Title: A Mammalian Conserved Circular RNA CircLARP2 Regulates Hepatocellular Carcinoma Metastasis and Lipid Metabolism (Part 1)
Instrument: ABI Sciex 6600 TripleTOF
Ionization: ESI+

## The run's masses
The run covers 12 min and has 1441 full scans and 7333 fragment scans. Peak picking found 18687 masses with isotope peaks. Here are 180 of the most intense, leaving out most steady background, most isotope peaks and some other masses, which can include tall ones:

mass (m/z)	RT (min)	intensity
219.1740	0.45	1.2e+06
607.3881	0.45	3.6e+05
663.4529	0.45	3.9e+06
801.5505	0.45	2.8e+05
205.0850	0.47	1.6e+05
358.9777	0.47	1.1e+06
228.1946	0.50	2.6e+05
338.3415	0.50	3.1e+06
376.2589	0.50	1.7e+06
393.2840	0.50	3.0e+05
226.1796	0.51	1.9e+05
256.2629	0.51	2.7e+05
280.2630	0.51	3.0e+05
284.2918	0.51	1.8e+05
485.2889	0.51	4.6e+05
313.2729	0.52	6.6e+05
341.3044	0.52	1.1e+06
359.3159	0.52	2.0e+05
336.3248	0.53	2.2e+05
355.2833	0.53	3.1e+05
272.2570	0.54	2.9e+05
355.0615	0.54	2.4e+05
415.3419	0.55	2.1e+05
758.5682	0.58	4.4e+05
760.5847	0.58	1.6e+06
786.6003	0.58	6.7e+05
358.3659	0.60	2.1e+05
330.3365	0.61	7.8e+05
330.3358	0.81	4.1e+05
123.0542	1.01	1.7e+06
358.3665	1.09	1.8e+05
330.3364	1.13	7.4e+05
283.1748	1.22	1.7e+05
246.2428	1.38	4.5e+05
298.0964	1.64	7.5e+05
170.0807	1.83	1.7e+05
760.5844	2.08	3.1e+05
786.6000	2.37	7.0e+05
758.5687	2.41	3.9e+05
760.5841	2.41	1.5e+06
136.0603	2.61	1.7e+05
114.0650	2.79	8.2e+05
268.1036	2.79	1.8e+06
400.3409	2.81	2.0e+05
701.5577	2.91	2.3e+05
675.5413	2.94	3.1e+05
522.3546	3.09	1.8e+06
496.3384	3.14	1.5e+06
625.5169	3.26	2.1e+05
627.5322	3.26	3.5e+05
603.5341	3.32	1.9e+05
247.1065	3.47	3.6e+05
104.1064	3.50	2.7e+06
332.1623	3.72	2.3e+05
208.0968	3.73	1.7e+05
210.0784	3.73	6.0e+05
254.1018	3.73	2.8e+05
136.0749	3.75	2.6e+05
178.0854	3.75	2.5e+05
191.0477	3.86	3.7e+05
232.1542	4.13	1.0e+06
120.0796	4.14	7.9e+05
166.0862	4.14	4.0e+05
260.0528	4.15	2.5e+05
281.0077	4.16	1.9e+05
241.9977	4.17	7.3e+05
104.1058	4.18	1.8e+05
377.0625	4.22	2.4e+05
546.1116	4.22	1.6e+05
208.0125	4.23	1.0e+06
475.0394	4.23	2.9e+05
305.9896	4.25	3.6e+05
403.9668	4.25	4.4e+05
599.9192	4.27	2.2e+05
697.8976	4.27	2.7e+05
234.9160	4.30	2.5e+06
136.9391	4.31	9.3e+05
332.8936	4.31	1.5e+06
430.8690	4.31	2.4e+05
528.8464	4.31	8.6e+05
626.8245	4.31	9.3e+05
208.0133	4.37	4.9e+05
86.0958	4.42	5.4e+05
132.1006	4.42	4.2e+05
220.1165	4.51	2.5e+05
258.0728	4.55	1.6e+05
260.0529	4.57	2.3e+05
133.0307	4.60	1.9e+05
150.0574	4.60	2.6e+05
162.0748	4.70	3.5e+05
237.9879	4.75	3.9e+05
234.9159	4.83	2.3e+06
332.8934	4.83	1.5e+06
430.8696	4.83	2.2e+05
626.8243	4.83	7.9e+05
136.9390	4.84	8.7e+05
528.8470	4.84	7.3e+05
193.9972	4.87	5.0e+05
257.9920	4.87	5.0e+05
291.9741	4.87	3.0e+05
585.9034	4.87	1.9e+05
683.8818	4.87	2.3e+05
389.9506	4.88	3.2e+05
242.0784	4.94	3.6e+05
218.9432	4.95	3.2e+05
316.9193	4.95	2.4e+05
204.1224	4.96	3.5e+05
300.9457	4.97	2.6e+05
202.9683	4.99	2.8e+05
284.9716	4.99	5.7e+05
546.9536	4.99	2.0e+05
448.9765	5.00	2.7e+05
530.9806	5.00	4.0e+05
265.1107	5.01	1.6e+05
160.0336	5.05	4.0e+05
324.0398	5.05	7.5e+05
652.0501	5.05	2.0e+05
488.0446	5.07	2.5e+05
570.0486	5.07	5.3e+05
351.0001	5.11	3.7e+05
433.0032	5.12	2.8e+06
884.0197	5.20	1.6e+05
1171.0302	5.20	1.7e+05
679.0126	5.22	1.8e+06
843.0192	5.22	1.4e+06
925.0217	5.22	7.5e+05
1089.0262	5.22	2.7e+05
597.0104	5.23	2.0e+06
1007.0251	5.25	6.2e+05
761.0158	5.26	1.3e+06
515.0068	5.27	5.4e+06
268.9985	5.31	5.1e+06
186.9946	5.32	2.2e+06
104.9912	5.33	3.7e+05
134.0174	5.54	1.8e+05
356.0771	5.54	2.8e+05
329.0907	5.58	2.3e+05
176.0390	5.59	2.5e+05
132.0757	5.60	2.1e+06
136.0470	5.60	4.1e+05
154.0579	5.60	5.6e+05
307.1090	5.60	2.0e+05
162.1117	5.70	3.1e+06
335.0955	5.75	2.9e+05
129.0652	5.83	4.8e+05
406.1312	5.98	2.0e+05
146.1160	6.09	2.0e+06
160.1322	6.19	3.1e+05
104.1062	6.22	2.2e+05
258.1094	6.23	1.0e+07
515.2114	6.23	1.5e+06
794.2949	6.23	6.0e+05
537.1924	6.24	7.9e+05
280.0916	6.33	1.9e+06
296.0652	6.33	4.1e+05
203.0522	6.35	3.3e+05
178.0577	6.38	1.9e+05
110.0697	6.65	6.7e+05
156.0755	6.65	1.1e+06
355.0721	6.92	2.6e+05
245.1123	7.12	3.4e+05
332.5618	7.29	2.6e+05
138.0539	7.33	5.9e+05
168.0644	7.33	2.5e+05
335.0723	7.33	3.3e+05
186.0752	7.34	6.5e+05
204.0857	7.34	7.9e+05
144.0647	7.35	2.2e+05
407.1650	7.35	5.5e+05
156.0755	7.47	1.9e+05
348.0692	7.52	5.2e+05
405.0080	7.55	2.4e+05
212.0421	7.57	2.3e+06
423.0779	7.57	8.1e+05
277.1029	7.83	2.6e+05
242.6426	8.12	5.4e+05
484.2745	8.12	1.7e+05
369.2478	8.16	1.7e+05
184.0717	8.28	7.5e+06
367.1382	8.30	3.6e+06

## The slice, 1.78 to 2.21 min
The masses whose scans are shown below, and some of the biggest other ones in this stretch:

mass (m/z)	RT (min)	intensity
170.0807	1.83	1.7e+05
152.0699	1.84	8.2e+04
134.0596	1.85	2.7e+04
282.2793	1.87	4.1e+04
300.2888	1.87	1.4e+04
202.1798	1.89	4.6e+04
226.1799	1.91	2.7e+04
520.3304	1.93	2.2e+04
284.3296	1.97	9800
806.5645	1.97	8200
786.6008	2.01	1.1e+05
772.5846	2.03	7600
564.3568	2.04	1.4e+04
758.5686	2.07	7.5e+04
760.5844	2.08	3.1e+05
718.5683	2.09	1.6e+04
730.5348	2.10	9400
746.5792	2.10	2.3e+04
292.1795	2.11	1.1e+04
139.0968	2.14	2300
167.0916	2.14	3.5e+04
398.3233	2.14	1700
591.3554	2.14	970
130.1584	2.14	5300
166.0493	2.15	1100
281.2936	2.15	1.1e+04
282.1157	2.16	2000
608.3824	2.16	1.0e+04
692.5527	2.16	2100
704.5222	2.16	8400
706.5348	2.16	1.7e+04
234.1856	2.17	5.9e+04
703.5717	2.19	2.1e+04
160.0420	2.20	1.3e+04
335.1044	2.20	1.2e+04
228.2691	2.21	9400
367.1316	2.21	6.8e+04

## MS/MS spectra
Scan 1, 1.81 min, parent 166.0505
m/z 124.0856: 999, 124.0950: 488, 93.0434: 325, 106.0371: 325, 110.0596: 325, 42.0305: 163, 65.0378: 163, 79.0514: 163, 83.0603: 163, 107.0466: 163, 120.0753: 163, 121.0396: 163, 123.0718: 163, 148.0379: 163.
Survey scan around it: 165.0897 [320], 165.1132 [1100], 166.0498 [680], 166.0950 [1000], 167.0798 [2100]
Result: Best ion formula, uncertain: C8H8NO3+. A better scan would help confirm this. Some main peaks are unassigned, so the spectrum may be mixed. The spectrum may be mixed.

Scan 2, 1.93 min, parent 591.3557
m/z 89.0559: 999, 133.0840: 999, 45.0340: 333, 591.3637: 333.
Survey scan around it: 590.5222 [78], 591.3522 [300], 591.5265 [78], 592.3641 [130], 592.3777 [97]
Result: Best ion formula, uncertain: C26H55O14+. A better scan would help confirm this.

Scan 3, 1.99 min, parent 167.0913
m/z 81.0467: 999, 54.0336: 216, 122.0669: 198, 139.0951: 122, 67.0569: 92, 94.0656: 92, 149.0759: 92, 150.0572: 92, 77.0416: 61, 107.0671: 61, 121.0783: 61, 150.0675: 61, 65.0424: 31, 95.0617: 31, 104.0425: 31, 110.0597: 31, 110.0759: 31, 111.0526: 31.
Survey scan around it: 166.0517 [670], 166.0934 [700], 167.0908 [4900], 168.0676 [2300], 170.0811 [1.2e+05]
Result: Best ion formula, uncertain: C7H11N4O+. A better scan would help confirm this. Some main peaks are unassigned, so the spectrum may be mixed.

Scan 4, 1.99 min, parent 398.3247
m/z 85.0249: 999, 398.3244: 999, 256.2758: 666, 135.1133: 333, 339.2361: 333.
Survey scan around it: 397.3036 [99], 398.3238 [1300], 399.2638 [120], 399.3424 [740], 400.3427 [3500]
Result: Best ion formula, uncertain: C23H44NO4+.

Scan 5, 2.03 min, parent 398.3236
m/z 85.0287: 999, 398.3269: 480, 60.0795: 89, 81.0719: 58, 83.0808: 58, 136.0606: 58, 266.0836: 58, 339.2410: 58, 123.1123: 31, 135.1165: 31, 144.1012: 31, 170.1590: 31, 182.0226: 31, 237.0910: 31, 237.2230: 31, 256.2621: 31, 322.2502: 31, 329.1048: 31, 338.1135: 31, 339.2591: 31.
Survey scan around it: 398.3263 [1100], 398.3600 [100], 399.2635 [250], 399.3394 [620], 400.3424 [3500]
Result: Ion formula C23H44NO4+; adduct and structure open. Class: Fatty Acyls.
Fragment ions:
  60.0795 C3H10N+
  85.0287 C4H5O2+
  136.0606 C4H10NO4+
  398.3269 C23H44NO4+ (precursor)

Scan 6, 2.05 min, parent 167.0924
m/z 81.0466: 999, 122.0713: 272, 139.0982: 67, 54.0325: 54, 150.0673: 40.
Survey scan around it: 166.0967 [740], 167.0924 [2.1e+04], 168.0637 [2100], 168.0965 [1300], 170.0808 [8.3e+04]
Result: Best ion formula, uncertain: C7H11N4O+. A better scan would help confirm this. Some main peaks are unassigned, so the spectrum may be mixed.

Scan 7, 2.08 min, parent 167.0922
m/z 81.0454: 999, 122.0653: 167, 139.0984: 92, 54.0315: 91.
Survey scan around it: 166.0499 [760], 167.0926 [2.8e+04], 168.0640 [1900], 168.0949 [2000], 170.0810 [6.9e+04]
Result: Tentatively 4-amino-5-formamidomethyl-2-methylpyrimidine, Cc1ncc(CNC=O)c(N)n1 (C7H10N4O, [M+H]+).
Fragment ions:
  81.0454 C4H5N2+ (C3H6N2O lost)
  139.0984 C6H11N4+ (CO lost)
Candidates for C7H10N4O [M+H]+, with the chance of each:
  4-amino-5-formamidomethyl-2-methylpyrimidine, Cc1ncc(CNC=O)c(N)n1: 0.62
  other: 0.38

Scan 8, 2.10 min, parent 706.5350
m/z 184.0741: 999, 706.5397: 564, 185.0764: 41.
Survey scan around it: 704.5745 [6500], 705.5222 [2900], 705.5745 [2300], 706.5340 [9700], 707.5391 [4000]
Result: Ion C38H77NO8P+, likely [M+H]+ of C38H76NO8P; structure open. Class: Glycerophospholipids.

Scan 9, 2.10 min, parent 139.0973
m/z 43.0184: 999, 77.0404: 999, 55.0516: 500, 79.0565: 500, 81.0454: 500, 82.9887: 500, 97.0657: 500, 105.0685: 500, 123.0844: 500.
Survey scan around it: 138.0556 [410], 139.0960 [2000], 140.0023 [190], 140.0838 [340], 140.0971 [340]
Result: Best ion formula, uncertain: C6H11N4+. May be an in-source fragment. Some main peaks are unassigned, so the spectrum may be mixed.

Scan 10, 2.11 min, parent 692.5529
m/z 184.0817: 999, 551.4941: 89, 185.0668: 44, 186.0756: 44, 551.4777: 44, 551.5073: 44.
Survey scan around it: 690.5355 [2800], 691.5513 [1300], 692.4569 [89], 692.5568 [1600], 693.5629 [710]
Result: Candidate ion formulas, none certain: C38H79NO7P+ 0.45. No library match.

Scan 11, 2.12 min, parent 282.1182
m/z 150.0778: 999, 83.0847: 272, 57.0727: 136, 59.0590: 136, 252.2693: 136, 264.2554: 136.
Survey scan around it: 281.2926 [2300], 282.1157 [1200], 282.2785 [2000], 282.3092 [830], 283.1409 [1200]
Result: Ion formula C11H16N5O4+; adduct and structure open. A better scan would help confirm this. The spectrum may be mixed.
Fragment ions:
  59.0590 C2H7N2+
  83.0847 C6H11+ (C5H5N5O4 lost)
  150.0778 C6H8N5+ (C5H8O4 lost)

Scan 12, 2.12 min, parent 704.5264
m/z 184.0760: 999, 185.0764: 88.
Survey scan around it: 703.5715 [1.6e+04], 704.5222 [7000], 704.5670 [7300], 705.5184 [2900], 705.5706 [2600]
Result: Ion C38H75NO8P+, likely [M+H]+ of C38H74NO8P; structure open.
Fragment ions:
  184.0760 C12H10NO+

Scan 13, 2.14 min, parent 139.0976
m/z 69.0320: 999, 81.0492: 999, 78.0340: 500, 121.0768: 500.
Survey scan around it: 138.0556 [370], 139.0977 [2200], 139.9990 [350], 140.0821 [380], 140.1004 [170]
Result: Ion formula C6H11N4+; adduct and structure open. May be an in-source fragment.
Fragment ions:
  78.0340 C5H4N+ (CH7N3 lost)

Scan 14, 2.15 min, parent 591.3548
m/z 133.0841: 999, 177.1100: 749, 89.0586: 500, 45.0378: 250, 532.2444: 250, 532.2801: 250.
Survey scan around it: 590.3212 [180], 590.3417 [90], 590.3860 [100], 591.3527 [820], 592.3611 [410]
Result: Best ion formula, uncertain: C26H55O14+. A better scan would help confirm this. Some main peaks are unassigned, so the spectrum may be mixed.

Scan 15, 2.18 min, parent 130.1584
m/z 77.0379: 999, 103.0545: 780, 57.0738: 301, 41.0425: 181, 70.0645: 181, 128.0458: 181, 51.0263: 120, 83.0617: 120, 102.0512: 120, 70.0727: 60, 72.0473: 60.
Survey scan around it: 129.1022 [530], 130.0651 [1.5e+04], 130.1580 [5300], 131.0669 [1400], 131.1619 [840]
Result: Best ion formula, uncertain: C8H20N+. Some main peaks are unassigned, so the spectrum may be mixed. The spectrum may be mixed.

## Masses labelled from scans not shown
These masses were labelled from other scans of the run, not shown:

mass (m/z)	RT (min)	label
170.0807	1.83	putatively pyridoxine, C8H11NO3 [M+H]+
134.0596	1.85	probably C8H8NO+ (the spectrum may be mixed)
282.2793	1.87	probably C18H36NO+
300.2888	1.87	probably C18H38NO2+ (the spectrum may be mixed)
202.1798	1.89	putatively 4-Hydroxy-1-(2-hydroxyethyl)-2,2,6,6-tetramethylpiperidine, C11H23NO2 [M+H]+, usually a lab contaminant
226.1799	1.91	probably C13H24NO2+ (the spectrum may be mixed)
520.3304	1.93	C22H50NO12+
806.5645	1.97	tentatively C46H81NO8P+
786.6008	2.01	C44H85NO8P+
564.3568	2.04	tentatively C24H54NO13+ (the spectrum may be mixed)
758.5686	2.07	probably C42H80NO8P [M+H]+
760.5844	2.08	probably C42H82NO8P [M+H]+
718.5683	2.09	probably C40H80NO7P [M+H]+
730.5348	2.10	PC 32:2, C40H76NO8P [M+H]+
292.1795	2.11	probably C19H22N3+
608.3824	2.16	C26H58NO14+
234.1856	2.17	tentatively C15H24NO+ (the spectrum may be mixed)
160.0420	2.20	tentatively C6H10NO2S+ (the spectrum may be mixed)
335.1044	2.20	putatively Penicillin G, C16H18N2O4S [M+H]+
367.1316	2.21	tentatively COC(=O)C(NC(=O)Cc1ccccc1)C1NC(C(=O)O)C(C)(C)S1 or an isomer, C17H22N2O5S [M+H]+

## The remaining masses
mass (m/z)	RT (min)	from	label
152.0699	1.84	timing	probably [M+H-H2O]+ of the molecule that gives 170.0807 (putatively pyridoxine)
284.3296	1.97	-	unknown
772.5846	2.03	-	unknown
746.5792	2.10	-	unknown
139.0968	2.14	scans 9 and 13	tentatively C6H11N4+ (the spectrum may be mixed)
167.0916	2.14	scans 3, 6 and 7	tentatively 4-amino-5-formamidomethyl-2-methylpyrimidine, C7H10N4O [M+H]+
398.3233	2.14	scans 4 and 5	tentatively C23H44NO4+
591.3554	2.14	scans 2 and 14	tentatively C26H55O14+
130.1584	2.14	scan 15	tentatively C8H20N+ (the spectrum may be mixed)
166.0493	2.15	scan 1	tentatively C8H8NO3+ (the spectrum may be mixed)
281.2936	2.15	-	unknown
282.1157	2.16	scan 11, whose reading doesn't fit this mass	unknown
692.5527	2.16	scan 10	unknown
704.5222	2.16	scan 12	probably C38H74NO8P [M+H]+
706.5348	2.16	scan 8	probably C38H76NO8P [M+H]+
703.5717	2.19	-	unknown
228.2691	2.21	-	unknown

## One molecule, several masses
- At 1.83 min, 2 masses probably come from one molecule, putatively pyridoxine (C8H11NO3): 170.0807 [M+H]+ and 152.0699 [M+H-H2O]+.